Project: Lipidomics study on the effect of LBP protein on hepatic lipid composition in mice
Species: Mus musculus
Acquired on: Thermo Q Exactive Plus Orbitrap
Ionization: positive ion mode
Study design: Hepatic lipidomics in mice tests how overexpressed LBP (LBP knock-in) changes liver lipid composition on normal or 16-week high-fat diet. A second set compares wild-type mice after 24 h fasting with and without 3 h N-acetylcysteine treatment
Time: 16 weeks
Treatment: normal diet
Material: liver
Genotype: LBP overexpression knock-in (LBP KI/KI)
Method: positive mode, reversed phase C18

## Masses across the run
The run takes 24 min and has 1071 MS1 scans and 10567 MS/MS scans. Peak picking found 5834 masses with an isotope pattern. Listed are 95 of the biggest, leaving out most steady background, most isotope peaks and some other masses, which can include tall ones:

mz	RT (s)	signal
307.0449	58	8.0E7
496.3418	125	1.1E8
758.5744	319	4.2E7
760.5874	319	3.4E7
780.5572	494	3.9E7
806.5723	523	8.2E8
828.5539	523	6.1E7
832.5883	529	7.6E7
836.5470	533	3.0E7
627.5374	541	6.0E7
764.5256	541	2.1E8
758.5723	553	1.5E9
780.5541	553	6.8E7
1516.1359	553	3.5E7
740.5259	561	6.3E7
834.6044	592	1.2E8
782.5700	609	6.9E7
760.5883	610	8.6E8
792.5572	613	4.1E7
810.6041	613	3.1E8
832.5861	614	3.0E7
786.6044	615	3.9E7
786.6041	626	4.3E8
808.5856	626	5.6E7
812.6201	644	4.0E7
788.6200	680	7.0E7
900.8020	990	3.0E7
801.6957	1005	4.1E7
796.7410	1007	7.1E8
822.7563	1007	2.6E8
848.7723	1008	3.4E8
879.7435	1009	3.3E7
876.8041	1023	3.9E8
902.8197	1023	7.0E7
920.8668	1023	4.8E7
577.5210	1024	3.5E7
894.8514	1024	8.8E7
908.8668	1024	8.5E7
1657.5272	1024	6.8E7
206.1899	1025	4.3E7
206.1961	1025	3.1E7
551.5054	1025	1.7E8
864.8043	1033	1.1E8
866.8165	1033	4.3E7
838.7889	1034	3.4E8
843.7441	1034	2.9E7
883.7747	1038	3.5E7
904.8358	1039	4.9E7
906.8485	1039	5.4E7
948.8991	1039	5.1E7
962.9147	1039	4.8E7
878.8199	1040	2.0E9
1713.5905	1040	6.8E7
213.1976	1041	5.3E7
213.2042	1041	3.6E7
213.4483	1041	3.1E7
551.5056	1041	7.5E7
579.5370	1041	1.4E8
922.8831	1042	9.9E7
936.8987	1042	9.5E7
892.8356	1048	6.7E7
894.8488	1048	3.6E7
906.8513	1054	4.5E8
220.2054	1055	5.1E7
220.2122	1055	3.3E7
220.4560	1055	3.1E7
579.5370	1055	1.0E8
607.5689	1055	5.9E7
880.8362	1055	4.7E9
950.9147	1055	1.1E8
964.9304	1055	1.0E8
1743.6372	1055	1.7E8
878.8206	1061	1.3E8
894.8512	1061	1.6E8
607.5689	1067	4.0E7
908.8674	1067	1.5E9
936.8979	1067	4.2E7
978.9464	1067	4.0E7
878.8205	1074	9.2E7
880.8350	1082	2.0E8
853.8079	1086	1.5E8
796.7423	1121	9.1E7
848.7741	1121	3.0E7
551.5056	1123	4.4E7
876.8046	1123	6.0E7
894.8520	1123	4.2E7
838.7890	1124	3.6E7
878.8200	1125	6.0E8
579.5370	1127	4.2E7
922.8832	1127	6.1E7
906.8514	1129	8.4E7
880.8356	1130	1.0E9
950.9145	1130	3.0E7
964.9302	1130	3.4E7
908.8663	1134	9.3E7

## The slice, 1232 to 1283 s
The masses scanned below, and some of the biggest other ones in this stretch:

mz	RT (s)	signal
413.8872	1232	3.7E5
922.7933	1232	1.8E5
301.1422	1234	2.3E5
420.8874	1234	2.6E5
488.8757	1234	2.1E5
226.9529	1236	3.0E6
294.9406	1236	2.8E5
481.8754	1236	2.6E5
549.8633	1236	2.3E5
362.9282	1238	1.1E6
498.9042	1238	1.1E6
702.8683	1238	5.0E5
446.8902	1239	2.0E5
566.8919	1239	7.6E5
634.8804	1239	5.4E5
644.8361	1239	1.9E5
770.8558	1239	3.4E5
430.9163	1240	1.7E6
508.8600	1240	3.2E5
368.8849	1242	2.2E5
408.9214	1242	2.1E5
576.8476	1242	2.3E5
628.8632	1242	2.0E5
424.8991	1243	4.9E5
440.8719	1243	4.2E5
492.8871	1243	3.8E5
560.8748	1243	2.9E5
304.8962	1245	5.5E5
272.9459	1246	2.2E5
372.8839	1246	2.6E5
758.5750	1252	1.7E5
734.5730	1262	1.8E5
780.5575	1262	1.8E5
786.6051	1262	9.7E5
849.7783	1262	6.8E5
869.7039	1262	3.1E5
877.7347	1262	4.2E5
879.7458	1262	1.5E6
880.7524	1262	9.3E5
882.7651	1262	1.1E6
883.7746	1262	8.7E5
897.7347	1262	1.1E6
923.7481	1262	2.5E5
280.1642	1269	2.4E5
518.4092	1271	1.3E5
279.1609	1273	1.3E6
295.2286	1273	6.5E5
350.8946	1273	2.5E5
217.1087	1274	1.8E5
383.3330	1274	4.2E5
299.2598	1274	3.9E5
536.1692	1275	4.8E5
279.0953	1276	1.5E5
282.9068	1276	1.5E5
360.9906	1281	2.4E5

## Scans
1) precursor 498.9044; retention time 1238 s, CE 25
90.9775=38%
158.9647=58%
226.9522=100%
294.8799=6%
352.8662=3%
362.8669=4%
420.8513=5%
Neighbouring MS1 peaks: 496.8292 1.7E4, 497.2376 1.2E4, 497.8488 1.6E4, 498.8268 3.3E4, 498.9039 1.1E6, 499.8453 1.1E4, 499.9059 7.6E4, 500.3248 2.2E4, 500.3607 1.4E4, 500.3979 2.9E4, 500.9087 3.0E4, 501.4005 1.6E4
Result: Likely salt cluster ion. (p = 0.96)

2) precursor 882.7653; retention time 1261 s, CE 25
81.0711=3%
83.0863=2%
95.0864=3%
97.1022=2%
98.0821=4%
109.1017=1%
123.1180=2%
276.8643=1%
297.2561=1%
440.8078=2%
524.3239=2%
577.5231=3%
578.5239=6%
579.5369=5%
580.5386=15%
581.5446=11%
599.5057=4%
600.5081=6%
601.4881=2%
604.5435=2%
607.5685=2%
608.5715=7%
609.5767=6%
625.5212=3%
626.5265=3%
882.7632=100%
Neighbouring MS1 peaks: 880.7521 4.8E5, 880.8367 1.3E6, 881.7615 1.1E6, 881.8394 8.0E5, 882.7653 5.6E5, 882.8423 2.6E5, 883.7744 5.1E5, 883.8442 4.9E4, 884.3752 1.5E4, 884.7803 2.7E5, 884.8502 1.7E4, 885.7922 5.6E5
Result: The ion is C55H102NaO6+. The selected precursor is its M+1 isotope peak.

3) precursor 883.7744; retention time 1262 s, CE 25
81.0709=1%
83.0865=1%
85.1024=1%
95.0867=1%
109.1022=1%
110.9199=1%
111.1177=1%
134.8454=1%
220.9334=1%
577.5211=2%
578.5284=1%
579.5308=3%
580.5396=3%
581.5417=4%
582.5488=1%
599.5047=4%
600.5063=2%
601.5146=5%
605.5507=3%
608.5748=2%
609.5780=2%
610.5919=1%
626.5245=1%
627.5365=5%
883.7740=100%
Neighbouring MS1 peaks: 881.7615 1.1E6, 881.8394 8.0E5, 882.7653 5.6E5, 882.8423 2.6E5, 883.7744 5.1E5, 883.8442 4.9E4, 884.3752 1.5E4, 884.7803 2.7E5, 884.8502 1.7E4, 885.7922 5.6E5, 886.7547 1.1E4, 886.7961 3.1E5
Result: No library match. Formula: undetermined. Fragments with one fitting formula: 111.1177 C8H15+, 109.1022 C8H13+, 95.0867 C7H11+, 85.1024 C6H13+, 83.0865 C6H11+, 81.0709 C6H9+.

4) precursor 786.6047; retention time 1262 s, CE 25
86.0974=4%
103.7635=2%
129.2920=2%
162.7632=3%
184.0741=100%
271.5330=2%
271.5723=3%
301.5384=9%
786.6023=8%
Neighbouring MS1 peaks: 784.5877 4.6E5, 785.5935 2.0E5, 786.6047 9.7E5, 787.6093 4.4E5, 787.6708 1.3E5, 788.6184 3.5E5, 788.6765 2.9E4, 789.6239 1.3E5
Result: The ion is C44H85NO8P+. (p = 1.00). Likely class: Glycerophospholipids.
Peak assignments: 86.0974 = C5H12N+; 184.0741 = C5H15NO4P+; 786.6023 = C44H85NO8P+ (precursor)

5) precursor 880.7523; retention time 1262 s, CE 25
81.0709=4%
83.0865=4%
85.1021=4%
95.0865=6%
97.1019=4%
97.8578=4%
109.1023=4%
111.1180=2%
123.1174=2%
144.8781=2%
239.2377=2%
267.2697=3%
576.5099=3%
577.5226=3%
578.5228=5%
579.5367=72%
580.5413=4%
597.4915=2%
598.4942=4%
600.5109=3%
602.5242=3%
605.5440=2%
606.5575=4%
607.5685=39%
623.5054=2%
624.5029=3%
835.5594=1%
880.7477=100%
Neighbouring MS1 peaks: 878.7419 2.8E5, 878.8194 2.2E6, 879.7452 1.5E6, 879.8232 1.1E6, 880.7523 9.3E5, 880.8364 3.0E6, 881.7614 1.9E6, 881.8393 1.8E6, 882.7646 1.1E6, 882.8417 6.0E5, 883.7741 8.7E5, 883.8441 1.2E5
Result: Best ion formula, uncertain: C55H100NaO6+. The spectrum may be mixed.

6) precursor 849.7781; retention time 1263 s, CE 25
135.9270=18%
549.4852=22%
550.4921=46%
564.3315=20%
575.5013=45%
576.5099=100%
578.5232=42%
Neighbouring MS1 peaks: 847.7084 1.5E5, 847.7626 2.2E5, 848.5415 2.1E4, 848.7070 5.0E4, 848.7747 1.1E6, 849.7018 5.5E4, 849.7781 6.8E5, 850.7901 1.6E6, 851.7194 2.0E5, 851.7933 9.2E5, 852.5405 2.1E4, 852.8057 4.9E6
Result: The ion is C53H102NO6+. The selected precursor is its M+1 isotope peak.

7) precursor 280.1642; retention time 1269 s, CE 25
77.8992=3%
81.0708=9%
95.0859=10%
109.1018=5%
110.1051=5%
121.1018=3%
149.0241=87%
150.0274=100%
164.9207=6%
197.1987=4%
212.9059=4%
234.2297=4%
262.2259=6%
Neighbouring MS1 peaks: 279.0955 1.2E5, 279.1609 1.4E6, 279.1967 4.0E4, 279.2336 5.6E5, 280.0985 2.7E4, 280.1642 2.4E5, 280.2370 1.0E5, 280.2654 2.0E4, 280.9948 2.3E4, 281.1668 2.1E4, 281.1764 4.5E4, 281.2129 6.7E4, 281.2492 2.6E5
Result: The ion is C16H23O4+. The selected precursor is its M+1 isotope peak.

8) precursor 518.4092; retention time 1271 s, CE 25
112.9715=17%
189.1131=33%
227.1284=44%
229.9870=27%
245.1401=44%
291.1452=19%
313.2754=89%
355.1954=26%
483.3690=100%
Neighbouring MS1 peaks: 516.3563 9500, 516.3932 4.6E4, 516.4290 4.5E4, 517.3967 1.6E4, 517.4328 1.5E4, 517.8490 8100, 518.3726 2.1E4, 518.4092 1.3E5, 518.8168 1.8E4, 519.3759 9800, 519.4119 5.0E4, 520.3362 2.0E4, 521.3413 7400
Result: The ion is C28H56NO7+.

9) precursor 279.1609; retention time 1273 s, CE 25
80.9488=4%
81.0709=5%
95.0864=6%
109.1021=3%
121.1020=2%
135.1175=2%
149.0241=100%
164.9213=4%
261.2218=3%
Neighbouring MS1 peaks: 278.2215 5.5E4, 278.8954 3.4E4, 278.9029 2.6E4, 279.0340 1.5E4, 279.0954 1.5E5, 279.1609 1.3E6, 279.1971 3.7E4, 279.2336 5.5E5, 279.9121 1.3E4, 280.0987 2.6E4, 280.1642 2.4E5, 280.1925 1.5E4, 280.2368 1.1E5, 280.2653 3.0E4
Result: C16H23O4+; most likely C16H22O4 as [M+H]+. No structure assigned. (p = 0.97).
Peak assignments: 81.0709 = C6H9+; 95.0864 = C7H11+; 149.0241 = C8H5O3+

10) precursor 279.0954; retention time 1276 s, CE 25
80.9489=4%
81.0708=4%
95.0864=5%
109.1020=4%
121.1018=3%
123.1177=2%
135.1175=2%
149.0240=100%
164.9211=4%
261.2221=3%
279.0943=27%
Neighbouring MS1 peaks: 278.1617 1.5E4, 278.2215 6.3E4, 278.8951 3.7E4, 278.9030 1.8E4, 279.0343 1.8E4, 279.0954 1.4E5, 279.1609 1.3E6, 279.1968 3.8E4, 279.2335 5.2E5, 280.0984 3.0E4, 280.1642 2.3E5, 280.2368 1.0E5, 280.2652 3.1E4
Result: Best ion formula, uncertain: C18H16OP+. A better scan would help confirm this. Some main peaks are unassigned, so the spectrum may be mixed. The spectrum may be mixed.

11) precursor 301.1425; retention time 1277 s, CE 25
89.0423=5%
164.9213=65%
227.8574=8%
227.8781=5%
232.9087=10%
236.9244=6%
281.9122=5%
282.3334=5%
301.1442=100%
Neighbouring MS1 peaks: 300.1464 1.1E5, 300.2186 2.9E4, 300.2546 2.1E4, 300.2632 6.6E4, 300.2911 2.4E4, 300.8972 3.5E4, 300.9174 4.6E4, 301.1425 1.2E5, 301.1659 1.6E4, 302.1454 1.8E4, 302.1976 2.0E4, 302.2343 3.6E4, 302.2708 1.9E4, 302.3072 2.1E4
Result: The ion is C16H22NaO4+. This ion alone may not settle the call. The spectrum may be mixed.

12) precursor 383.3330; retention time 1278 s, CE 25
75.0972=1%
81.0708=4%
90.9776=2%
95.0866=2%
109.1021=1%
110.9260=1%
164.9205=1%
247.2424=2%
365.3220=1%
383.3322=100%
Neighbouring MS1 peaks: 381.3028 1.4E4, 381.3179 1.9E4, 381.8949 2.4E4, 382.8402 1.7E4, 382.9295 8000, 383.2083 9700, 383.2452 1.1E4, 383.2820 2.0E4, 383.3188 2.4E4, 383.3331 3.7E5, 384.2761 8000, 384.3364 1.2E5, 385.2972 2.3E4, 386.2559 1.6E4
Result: The ion is C27H43O+.

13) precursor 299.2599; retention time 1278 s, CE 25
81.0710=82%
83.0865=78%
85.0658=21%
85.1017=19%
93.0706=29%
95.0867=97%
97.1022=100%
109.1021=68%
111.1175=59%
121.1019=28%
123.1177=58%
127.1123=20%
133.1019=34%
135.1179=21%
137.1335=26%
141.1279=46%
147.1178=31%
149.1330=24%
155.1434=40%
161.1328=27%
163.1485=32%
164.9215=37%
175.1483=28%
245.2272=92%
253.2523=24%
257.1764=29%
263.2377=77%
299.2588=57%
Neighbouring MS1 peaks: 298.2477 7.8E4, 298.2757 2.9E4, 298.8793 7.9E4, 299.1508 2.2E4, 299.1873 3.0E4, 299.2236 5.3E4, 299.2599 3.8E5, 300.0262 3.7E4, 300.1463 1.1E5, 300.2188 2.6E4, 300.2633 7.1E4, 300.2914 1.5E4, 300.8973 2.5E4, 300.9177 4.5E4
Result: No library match. Formula: undetermined. Fragments with one fitting formula: 137.1335 C10H17+, 123.1177 C9H15+, 111.1175 C8H15+, 109.1021 C8H13+, 97.1022 C7H13+, 95.0867 C7H11+, 93.0706 C7H9+, 85.1017 C6H13+, 85.0658 C5H9O+, 83.0865 C6H11+, 81.0710 C6H9+.

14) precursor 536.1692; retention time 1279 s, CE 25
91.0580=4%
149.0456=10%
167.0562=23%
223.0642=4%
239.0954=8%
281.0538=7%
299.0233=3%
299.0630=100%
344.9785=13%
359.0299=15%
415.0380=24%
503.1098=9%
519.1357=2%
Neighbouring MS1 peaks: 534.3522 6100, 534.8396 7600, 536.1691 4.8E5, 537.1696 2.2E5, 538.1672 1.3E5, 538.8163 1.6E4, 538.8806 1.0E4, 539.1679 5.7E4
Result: Likely siloxane background ion. (p = 0.95)

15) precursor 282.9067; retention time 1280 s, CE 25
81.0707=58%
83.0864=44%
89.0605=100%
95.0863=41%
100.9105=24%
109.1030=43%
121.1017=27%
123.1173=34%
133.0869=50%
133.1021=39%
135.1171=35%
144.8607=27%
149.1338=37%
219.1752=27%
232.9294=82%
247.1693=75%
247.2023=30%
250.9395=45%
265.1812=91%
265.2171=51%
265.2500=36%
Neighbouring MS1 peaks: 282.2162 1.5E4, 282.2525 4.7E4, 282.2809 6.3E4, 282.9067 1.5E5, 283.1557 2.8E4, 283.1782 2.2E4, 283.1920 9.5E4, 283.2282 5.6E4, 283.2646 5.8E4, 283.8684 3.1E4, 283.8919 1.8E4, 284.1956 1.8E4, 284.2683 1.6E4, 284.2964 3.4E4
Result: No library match. Formula: undetermined. Fragments with one fitting formula: 81.0707 C6H9+. The spectrum may be mixed.

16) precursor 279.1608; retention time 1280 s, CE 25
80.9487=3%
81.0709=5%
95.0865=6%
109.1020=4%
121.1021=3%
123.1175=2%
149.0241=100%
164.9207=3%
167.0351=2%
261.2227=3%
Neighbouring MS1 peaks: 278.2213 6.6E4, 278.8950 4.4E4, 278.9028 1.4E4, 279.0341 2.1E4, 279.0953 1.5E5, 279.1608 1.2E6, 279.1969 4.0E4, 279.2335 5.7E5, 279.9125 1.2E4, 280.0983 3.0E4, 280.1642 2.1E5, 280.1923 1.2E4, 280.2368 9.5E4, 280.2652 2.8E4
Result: C16H23O4+; most likely C16H22O4 as [M+H]+. No structure assigned. (p = 0.97).
Peak assignments: 81.0709 = C6H9+; 95.0865 = C7H11+; 149.0241 = C8H5O3+

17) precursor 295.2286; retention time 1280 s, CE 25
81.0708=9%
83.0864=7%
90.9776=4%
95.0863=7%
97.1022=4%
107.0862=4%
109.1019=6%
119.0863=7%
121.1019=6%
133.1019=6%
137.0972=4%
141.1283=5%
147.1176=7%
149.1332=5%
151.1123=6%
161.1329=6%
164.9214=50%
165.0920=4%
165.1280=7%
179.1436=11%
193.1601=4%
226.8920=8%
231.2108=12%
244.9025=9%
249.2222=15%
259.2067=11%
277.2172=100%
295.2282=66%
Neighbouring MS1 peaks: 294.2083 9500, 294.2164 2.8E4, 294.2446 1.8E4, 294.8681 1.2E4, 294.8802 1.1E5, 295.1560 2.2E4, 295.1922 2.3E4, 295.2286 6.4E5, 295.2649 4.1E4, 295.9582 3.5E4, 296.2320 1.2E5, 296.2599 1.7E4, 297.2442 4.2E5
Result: The ion is C18H31O3+.

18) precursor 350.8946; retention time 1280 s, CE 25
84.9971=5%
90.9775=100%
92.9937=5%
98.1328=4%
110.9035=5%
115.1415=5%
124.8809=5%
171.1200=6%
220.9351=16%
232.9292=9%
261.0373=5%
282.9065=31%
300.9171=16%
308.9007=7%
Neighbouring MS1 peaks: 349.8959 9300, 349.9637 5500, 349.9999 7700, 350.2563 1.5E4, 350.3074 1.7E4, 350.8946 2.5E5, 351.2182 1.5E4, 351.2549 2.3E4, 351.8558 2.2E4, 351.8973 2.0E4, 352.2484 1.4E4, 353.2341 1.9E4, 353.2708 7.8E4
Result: Likely inorganic or metal-containing ion. (p = 0.80)

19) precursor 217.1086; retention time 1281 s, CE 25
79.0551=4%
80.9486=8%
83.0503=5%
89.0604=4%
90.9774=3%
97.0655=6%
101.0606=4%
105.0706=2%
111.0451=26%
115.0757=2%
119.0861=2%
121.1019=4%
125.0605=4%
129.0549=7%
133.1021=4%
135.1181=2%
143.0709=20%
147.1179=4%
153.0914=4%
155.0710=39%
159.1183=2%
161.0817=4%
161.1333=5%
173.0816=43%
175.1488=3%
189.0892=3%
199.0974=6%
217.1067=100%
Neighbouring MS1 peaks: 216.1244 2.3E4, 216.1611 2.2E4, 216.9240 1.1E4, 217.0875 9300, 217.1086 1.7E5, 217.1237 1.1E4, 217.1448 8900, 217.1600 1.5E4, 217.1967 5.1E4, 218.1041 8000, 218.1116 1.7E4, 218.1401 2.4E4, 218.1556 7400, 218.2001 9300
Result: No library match. Formula: undetermined. Fragments with one fitting formula: 147.1179 C11H15+, 125.0605 C7H9O2+, 111.0451 C6H7O2+, 101.0606 C5H9O2+, 97.0655 C6H9O+, 89.0604 C4H9O2+, 83.0503 C5H7O+, 79.0551 C6H7+.

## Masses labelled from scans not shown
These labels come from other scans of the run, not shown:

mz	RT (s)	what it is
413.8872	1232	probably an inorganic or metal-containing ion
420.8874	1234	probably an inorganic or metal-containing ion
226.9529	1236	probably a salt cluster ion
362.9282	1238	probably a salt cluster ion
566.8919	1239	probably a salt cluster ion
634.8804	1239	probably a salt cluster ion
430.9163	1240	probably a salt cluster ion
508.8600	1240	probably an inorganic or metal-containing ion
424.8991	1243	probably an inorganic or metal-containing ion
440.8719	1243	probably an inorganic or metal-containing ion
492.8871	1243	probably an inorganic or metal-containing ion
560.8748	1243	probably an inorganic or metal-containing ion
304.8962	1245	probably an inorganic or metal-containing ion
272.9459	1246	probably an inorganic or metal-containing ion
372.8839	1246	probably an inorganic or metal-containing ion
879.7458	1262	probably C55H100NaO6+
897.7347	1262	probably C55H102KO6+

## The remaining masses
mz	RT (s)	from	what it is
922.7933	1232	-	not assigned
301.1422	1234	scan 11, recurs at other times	probably C16H22NaO4+ (the spectrum may be mixed) (perhaps background, or a peak's tail)
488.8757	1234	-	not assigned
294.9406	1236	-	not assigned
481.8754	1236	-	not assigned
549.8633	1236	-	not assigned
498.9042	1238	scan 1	probably a salt cluster ion
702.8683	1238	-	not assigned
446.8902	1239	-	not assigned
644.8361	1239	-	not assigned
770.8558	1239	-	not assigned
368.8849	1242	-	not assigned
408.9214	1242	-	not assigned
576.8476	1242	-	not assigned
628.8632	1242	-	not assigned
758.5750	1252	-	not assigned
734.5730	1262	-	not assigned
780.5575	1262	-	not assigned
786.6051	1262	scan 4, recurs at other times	C44H85NO8P+ (perhaps background, or a peak's tail)
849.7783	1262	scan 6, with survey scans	probably an isotope peak of 848.7748
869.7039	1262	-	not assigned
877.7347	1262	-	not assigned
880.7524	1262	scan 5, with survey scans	probably an isotope peak of 879.7458
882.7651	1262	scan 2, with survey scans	probably an isotope peak of 881.7617
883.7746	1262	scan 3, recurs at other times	not assigned (perhaps background, or a peak's tail)
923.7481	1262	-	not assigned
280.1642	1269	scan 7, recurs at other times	perhaps an isotope peak of C16H23O4+ (perhaps background, or a peak's tail)
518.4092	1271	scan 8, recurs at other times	probably C28H56NO7+ (perhaps background, or a peak's tail)
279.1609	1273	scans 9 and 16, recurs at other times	probably C16H22O4 [M+H]+ (perhaps background, or a peak's tail)
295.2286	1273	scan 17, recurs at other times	probably C18H31O3+ (perhaps background, or a peak's tail)
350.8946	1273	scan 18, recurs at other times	probably an inorganic or metal-containing ion (perhaps background, or a peak's tail)
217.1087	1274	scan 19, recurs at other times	not assigned (perhaps background, or a peak's tail)
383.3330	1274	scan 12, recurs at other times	probably C27H43O+ (perhaps background, or a peak's tail)
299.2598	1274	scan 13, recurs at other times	not assigned (perhaps background, or a peak's tail)
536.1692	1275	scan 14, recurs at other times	probably a siloxane background ion (perhaps background, or a peak's tail)
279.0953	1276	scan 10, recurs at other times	tentatively C18H16OP+ (the spectrum may be mixed) (perhaps background, or a peak's tail)
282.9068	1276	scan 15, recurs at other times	not assigned (perhaps background, or a peak's tail)
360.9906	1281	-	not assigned